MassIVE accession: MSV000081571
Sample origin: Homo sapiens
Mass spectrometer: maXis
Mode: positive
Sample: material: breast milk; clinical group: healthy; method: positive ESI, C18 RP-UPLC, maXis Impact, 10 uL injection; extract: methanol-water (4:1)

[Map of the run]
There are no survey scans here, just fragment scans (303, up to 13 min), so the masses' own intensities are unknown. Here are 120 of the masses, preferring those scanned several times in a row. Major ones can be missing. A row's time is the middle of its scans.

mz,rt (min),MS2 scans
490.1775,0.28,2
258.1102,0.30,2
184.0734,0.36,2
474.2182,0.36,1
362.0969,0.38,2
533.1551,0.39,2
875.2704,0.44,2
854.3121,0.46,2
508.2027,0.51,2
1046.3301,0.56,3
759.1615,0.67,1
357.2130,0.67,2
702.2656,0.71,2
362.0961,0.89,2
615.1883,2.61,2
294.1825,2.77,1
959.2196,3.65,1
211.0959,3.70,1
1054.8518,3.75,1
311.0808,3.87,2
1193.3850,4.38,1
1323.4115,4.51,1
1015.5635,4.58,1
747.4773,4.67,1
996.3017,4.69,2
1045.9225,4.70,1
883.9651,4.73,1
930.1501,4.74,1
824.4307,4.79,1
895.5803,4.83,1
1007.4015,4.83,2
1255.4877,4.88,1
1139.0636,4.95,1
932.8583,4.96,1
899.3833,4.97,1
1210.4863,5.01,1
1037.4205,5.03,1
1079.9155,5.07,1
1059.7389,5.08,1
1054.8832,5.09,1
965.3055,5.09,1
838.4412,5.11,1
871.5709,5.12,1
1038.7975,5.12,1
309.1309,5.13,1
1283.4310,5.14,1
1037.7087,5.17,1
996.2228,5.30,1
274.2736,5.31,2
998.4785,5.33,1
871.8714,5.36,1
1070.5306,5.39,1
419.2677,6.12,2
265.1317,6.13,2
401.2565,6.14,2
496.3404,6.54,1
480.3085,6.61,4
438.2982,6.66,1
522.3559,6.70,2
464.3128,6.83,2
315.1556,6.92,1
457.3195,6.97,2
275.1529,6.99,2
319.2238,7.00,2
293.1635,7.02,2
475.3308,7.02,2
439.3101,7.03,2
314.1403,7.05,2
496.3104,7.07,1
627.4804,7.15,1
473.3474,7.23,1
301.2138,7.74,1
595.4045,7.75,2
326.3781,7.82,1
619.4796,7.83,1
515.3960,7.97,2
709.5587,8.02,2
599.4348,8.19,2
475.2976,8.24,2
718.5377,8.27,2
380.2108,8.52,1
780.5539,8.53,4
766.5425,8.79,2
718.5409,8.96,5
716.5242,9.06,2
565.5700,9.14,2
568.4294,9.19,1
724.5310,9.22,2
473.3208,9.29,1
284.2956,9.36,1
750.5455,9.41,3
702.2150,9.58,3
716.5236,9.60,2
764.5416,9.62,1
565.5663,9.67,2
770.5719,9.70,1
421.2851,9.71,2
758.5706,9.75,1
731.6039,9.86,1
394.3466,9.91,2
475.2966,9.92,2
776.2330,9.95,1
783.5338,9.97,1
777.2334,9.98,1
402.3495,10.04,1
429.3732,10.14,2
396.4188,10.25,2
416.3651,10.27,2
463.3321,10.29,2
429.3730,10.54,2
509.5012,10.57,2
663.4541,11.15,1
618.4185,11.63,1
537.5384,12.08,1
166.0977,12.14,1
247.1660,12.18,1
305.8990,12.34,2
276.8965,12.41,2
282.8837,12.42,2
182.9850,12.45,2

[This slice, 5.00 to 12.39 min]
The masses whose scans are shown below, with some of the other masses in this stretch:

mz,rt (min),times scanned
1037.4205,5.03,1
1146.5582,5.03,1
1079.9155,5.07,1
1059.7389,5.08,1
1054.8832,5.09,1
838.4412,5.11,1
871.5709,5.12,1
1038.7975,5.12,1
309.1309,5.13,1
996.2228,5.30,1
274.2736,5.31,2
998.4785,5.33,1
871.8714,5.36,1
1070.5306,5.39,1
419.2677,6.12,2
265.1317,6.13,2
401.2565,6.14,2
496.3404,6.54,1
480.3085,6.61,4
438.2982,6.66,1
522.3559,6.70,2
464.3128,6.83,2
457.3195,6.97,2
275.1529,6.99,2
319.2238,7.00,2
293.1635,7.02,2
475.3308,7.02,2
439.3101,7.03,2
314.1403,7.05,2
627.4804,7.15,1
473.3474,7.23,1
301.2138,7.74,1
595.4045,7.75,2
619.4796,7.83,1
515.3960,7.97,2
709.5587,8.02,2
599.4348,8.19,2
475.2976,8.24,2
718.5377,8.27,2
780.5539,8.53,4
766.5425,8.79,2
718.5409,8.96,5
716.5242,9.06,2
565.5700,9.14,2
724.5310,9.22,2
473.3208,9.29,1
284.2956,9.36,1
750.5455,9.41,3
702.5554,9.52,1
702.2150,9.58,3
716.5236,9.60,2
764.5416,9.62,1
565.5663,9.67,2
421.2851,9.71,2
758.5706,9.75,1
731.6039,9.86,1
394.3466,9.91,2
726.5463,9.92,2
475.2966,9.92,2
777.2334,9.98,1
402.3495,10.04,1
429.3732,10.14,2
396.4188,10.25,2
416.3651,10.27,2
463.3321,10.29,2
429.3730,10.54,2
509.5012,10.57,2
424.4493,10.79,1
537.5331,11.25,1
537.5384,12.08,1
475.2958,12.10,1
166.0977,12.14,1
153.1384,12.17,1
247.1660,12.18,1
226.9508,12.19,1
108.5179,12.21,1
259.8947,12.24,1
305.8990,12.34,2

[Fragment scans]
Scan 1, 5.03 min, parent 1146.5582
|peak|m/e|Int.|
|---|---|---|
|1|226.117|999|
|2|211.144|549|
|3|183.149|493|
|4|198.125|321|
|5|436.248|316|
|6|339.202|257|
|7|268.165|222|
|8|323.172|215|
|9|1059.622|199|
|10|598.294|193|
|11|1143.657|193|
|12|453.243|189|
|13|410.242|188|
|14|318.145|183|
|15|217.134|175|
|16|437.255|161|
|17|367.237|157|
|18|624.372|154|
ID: No confident formula. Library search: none.

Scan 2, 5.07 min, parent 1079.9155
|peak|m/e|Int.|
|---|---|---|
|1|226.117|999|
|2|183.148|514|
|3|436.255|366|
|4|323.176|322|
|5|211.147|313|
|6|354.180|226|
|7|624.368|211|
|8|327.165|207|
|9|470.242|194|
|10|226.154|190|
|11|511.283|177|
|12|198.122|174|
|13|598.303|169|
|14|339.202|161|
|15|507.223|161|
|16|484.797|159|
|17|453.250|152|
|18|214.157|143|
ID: No confident formula. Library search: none.

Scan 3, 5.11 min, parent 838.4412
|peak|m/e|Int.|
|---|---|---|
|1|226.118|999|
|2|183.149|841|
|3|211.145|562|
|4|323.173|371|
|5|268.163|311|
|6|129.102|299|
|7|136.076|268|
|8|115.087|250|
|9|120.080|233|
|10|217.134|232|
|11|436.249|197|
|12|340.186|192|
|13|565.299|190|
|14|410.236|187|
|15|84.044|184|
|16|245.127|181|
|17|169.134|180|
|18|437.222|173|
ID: Low-mass fragments fit 169.134 C9H17N2O+, 120.080 C8H10N+, 115.087 C5H11N2O+, 84.044 C4H6NO+. Possible markers: 120.080 (phenylalanine immonium), 84.044 (glutamate or glutamine fragment). No confident formula. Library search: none.

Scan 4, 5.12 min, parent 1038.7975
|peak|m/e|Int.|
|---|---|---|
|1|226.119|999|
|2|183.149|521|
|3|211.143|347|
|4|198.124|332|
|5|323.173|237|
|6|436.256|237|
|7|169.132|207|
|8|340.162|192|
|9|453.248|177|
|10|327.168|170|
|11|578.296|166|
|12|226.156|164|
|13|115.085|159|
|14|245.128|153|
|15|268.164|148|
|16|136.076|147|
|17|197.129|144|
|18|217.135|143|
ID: Low-mass fragments fit 136.076 C8H10NO+. No confident formula. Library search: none.

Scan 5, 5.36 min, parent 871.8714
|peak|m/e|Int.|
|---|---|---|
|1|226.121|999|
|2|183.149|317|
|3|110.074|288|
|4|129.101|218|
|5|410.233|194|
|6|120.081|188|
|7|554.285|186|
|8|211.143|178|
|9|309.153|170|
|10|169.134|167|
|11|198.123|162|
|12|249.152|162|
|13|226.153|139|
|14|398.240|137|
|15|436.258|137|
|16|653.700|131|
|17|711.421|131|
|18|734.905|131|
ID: Low-mass fragments fit 169.134 C9H17N2O+, 120.081 C8H10N+. Possible markers: 120.081 (phenylalanine immonium). No confident formula. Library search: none.

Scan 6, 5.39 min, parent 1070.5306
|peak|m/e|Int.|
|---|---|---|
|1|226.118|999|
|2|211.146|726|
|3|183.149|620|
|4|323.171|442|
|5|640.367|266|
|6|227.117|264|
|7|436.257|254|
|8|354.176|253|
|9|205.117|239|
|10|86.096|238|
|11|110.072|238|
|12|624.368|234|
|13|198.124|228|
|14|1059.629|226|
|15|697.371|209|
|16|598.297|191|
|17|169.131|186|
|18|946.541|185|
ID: Low-mass fragments fit 86.096 C5H12N+. Possible markers: 86.096 (leucine or isoleucine immonium). No confident formula. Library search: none.

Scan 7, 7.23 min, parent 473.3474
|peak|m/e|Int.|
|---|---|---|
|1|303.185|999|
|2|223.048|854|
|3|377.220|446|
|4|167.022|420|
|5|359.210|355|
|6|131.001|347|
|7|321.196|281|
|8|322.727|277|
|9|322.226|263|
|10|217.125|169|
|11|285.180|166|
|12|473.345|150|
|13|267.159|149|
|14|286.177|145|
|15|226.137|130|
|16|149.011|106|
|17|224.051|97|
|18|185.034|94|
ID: No confident formula. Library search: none.

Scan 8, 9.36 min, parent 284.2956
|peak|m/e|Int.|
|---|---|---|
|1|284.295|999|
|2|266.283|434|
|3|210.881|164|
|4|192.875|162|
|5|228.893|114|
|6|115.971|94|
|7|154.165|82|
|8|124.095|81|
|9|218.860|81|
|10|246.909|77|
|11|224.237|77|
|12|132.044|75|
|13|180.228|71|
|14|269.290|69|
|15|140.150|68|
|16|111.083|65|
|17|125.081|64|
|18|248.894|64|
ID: Ion formula probably C18H38NO+.

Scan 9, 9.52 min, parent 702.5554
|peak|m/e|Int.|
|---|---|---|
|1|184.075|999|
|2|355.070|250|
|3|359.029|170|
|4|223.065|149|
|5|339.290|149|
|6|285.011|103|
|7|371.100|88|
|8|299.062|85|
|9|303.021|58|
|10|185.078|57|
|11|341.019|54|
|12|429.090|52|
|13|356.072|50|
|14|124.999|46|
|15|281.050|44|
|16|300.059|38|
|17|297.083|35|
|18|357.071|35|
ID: Likely siloxane background ion. Estimated probability 0.95.

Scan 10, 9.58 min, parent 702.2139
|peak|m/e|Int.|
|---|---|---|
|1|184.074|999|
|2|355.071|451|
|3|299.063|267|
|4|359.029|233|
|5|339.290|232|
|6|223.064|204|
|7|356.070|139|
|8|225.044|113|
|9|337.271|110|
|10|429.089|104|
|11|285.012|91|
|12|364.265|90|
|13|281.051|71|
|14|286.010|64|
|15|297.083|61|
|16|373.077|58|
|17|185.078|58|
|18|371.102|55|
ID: Likely siloxane background ion. Estimated probability 0.95.

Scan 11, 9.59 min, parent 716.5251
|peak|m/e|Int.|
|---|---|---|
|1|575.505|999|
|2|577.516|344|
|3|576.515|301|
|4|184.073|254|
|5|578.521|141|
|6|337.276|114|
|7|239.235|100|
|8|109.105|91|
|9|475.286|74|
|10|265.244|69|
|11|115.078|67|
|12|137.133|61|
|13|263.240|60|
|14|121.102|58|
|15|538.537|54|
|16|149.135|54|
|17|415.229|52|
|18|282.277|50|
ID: Composition C39H75NO8P+; not identified further. Estimated probability 0.98. Class: Glycerophospholipids. This scan alone may not settle the call.
Annotated peaks: 121.102: C9H13+ | 137.133: C10H17+ | 184.073: C5H15NO4P+ | 337.276: C24H35N+• | 538.537: C38H68N+ | 575.505: C37H67O4+ | 577.516: C37H69O4+

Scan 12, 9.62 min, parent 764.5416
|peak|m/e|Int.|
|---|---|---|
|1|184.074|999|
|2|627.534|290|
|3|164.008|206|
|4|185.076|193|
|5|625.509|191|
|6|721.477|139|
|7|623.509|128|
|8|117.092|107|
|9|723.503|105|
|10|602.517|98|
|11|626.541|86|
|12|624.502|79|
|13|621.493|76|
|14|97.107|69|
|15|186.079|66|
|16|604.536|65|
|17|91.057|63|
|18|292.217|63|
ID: Ion formula probably C40H79NO10P+. Estimated probability 0.80.
Annotated peaks: 184.074: C5H15NO4P+ | 602.517: C38H68NO4+

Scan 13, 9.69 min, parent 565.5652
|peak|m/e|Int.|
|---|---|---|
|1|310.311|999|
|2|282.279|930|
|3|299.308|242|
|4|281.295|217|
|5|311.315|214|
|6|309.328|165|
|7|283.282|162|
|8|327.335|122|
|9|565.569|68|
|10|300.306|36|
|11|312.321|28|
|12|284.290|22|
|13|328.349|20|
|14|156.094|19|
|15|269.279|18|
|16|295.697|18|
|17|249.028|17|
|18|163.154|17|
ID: Likely N-[2-(hexadecanoylamino)ethyl]octadecanamide, CCCCCCCCCCCCCCCCCC(=O)NCCNC(=O)CCCCCCCCCCCCCCC or a close isomer (C36H72N2O2, [M+H]+). This scan alone may not settle the call. Estimated probability 0.72.
Annotated peaks: 281.295: C18H37N2+ | 282.279: C18H36NO+ | 309.328: C20H41N2+ | 310.311: C20H40NO+ | 565.569: C36H73N2O2+ precursor

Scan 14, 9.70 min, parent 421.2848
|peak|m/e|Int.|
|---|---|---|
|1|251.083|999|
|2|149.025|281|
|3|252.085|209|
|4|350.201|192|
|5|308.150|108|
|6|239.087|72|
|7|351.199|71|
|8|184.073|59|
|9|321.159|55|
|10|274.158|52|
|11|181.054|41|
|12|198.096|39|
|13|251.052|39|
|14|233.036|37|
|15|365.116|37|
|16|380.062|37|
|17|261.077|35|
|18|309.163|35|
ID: Ion formula probably C27H37N2O2+. This scan alone may not settle the call.

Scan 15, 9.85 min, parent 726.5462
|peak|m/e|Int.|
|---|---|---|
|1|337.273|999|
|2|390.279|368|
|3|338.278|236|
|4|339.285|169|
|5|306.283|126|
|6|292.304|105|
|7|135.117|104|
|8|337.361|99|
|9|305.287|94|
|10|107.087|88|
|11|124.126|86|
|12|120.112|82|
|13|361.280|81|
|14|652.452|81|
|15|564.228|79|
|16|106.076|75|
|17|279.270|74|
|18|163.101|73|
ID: Ion formula probably C41H77NO7P+. Estimated probability 0.82.
Annotated peaks: 135.117: C10H15+ | 279.270: C19H35O+ | 337.273: C21H37O3+ | 390.279: C27H36NO+

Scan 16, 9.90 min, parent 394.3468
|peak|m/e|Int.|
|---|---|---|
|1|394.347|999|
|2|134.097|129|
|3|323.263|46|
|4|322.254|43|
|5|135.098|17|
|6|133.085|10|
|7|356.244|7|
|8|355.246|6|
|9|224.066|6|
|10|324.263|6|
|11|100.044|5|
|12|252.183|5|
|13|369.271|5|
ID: Tentatively DODPA, CC(C)(C)CC(C)(C)c1ccc(Nc2ccc(C(C)(C)CC(C)(C)C)cc2)cc1 (C28H43N, [M+H]+). This scan alone may not settle the call. Estimated probability 0.65.
Structure candidates for C28H43N [M+H]+, most likely first: 65% DODPA, CC(C)(C)CC(C)(C)c1ccc(Nc2ccc(C(C)(C)CC(C)(C)C)cc2)cc1 | 4% CCC(C)CC(C)(C)c1ccc(Nc2ccc(C(C)(C)CC(C)(C)C)cc2)cc1 | 31% none of these
Annotated peaks: 134.097: C9H12N+ | 322.254: C23H32N+ (C5H12 lost) | 394.347: C28H44N+ precursor

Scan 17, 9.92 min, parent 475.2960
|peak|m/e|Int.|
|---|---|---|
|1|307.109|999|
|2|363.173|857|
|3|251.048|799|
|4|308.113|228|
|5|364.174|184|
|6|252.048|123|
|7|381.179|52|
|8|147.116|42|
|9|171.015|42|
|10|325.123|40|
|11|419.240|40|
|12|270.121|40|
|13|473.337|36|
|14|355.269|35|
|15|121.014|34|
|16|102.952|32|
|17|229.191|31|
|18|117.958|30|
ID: C28H44O4P+; most likely C28H43O4P as [M+H]+. No structure assigned. Estimated probability 0.89. Class: Organic phosphoric acids and derivatives.
Annotated peaks: 307.109: C16H20O4P+ | 363.173: C20H28O4P+

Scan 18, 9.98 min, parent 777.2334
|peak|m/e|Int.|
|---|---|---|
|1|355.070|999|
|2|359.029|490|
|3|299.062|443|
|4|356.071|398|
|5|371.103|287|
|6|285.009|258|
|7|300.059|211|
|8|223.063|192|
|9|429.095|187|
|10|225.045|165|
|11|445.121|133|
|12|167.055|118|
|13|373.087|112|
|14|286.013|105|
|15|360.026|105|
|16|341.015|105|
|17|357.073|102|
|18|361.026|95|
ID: Likely siloxane background ion. Estimated probability 0.95.

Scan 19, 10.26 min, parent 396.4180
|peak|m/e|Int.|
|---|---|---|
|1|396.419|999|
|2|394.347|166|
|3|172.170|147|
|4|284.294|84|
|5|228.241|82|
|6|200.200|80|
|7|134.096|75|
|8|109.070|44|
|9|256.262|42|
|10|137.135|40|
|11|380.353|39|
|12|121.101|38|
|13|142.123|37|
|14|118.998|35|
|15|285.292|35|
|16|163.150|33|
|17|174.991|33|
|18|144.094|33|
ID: Ion formula probably C26H54NO+. This scan alone may not settle the call.

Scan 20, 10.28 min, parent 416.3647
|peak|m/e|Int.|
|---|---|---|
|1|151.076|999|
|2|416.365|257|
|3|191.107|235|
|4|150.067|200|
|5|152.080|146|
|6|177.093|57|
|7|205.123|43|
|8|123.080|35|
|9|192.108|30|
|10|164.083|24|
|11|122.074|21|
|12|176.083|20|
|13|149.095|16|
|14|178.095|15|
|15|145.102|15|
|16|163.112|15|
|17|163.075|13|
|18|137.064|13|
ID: Ranked ion formulas (unconfirmed): C24H51NO2P+, score 0.13. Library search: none.

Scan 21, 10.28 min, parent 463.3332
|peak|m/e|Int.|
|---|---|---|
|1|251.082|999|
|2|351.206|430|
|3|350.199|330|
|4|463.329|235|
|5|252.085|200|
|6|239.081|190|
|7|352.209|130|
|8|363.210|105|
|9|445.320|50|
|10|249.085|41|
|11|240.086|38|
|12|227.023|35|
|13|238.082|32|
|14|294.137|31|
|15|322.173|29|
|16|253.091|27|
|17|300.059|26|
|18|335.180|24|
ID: [M+H]+ of C30H42N2O2; a weak lead is 1,4-bis(octylamino)anthracene-9,10-dione, CCCCCCCCNc1ccc(NCCCCCCCC)c2c1C(=O)c1ccccc1C2=O or something close to it. Estimated probability 0.52.
Structure candidates for C30H42N2O2 [M+H]+, most likely first: 26% 1,4-bis(octylamino)anthracene-9,10-dione, CCCCCCCCNc1ccc(NCCCCCCCC)c2c1C(=O)c1ccccc1C2=O | 26% 1,4-bis(2-ethylhexylamino)anthracene-9,10-dione, CCCCC(CC)CNc1ccc(NCC(CC)CCCC)c2c1C(=O)c1ccccc1C2=O | 48% none of these
Annotated peaks: 239.081: C14H11N2O2+ | 251.082: C15H11N2O2+ | 350.199: C22H26N2O2+• | 351.206: C22H27N2O2+ | 445.320: C30H41N2O+ (H2O lost) | 463.329: C30H43N2O2+ precursor

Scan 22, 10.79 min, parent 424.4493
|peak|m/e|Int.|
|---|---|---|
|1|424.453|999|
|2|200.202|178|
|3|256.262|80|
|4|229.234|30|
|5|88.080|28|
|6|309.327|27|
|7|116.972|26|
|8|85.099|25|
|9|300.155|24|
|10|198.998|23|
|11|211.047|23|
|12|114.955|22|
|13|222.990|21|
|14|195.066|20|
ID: Composition C28H58NO+; not identified further. This scan alone may not settle the call.

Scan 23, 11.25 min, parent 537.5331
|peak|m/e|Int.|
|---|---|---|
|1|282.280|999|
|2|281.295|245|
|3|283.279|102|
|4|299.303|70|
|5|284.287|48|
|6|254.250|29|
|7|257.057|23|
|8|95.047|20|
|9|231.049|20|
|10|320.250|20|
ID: [M+H]+ of C34H68N2O2; a weak lead is N-[2-(hexadecanoylamino)ethyl]hexadecanamide, CCCCCCCCCCCCCCCC(=O)NCCNC(=O)CCCCCCCCCCCCCCC or something close to it. This scan alone may not settle the call. Estimated probability 0.68.
Annotated peaks: 281.295: C18H37N2+ | 282.280: C18H36NO+

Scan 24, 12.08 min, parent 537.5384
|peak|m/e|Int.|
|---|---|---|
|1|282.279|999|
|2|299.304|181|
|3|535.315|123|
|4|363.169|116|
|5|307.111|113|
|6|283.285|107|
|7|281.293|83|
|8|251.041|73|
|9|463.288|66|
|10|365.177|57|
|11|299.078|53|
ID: Ion formula probably C34H69N2O2+. This scan alone may not settle the call. Estimated probability 0.72.
Structure candidates for C34H68N2O2 [M+H]+, most likely first: 41% N-[2-(hexadecanoylamino)ethyl]hexadecanamide, CCCCCCCCCCCCCCCC(=O)NCCNC(=O)CCCCCCCCCCCCCCC | 59% none of these
Annotated peaks: 282.279: C18H36NO+

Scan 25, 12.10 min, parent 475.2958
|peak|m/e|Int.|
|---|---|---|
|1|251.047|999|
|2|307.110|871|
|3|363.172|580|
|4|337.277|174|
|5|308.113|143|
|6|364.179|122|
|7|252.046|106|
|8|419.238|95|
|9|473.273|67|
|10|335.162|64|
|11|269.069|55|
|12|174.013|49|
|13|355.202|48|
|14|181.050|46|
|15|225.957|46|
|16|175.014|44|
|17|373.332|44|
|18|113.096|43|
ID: C28H44O4P+; most likely C28H43O4P as [M+H]+. No structure assigned. Estimated probability 0.88.
Annotated peaks: 113.096: C7H13O+ | 251.047: C12H12O4P+ | 307.110: C16H20O4P+ | 355.202: C19H32O4P+ | 363.172: C20H28O4P+ | 364.179: C20H29O4P+•

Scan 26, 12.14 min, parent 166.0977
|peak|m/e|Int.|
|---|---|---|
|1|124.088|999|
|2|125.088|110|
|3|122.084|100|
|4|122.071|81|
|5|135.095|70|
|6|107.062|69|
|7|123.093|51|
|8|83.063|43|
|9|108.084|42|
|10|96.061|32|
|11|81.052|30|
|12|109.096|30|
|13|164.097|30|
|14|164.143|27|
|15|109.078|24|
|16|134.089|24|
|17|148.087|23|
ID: C8H12N3O+; most likely C8H11N3O as [M+H]+. No structure assigned. This scan alone may not settle the call. Estimated probability 0.90.
Structure candidates for C8H11N3O [M+H]+, most likely first: 17% N-(4,6-dimethylpyrimidin-2-yl)acetamide, CC(=O)Nc1nc(C)cc(C)n1 | 83% none of these
Annotated peaks: 122.071: C6H8N3+ (C2H4O lost) | 122.084: C7H10N2+• | 123.093: C7H11N2+ (HNCO lost) | 124.088: C6H10N3+ (C2H2O lost)

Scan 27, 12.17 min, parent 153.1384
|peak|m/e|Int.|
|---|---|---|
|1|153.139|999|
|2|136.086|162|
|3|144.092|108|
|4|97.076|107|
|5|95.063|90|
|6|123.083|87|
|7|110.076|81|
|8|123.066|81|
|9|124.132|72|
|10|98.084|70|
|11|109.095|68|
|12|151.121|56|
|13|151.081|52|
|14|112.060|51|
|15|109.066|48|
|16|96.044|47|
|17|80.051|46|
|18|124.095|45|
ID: Ion formula probably C9H17N2+.

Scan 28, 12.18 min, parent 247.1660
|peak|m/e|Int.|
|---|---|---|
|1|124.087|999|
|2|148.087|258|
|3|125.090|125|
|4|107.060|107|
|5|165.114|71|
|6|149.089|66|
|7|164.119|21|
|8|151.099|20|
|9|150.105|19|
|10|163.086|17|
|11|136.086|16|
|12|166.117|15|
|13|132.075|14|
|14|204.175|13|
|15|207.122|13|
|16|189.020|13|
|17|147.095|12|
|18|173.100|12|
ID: Ion formula probably C12H19N6+. Estimated probability 0.74.
Annotated peaks: 107.060: C6H7N2+ | 124.087: C6H10N3+ | 148.087: C8H10N3+ (C4H9N3 lost) | 165.114: C8H13N4+ (C4H6N2 lost)

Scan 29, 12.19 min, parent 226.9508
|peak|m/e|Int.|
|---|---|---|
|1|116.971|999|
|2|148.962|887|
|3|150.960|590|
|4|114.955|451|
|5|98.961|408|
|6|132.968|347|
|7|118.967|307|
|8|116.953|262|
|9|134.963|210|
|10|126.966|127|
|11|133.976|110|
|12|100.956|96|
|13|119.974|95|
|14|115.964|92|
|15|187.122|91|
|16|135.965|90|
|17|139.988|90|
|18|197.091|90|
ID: Likely salt cluster ion. Estimated probability 0.80.

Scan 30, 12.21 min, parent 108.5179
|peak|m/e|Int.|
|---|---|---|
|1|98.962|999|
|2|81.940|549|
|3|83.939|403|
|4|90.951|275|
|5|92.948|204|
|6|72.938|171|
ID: Likely inorganic or metal-containing ion. Estimated probability 0.80.

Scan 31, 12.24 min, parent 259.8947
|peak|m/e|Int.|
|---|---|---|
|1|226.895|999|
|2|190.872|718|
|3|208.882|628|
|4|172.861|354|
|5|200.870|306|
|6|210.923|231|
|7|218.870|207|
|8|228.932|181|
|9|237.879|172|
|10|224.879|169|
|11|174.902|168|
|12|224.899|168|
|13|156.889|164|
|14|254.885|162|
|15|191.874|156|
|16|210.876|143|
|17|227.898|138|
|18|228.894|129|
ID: Likely inorganic or metal-containing ion. Estimated probability 0.80.

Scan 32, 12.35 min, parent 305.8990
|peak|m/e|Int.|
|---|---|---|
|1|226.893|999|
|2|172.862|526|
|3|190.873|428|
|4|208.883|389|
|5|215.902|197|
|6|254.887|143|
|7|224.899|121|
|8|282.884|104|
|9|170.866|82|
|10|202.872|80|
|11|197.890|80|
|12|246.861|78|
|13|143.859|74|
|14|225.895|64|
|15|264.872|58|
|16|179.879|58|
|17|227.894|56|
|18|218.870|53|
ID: Likely inorganic or metal-containing ion. Estimated probability 0.80.

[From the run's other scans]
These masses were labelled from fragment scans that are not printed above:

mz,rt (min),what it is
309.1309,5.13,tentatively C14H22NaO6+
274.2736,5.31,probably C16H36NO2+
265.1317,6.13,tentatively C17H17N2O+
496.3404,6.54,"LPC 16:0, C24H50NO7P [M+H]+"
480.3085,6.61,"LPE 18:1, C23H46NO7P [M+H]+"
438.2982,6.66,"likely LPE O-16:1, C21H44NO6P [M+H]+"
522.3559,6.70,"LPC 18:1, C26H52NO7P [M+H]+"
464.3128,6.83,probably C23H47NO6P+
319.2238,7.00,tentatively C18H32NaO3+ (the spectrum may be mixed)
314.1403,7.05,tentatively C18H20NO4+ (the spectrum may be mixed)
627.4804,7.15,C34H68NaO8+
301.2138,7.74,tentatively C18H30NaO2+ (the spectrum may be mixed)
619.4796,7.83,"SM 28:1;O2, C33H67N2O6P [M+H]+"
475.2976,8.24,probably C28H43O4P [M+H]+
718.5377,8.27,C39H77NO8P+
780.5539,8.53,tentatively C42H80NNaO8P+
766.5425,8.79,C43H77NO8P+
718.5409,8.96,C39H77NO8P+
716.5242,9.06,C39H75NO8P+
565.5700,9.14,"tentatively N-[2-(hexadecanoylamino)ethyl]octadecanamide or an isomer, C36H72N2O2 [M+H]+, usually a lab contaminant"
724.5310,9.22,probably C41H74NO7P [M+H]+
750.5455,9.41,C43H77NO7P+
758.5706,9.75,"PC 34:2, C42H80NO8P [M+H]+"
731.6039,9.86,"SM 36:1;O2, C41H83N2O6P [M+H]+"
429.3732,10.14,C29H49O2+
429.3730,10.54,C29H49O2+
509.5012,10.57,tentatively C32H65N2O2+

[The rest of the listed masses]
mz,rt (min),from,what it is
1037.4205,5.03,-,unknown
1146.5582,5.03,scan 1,unknown
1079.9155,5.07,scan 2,unknown
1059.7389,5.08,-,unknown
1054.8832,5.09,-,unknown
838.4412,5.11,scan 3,unknown
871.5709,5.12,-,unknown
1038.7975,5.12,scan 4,unknown
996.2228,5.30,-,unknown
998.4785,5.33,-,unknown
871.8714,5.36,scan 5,unknown
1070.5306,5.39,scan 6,unknown
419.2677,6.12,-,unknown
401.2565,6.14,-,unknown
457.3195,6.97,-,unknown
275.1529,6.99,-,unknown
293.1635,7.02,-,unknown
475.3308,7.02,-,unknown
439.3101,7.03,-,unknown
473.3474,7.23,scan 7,unknown
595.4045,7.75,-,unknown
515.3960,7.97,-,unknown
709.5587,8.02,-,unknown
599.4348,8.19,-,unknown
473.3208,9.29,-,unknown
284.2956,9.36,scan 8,tentatively C18H38NO+
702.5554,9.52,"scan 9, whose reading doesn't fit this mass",unknown
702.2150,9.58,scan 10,probably a siloxane background ion
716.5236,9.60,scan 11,probably C39H75NO8P+
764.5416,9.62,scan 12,tentatively C40H79NO10P+
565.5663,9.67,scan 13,"likely N-[2-(hexadecanoylamino)ethyl]octadecanamide or an isomer, C36H72N2O2 [M+H]+, usually a lab contaminant"
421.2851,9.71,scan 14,tentatively C27H37N2O2+
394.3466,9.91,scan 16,"tentatively DODPA, C28H43N [M+H]+, usually a lab contaminant"
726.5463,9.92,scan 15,tentatively C41H77NO7P+
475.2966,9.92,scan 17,probably C28H43O4P [M+H]+
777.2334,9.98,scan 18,probably a siloxane background ion
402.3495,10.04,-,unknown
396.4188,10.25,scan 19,tentatively C26H54NO+
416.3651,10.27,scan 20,unknown
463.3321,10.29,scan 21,"tentatively 1,4-bis(octylamino)anthracene-9,10-dione or an isomer, C30H42N2O2 [M+H]+, usually a lab contaminant"
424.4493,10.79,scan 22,probably C28H58NO+
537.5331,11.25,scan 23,"tentatively N-[2-(hexadecanoylamino)ethyl]hexadecanamide or an isomer, C34H68N2O2 [M+H]+, usually a lab contaminant"
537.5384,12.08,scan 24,tentatively C34H69N2O2+
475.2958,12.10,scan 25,probably C28H43O4P [M+H]+
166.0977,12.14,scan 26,probably C8H11N3O [M+H]+
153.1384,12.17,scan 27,tentatively C9H17N2+
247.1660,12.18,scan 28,tentatively C12H19N6+
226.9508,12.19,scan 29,probably a salt cluster ion
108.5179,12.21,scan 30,probably an inorganic or metal-containing ion
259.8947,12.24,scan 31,probably an inorganic or metal-containing ion
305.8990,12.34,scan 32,probably an inorganic or metal-containing ion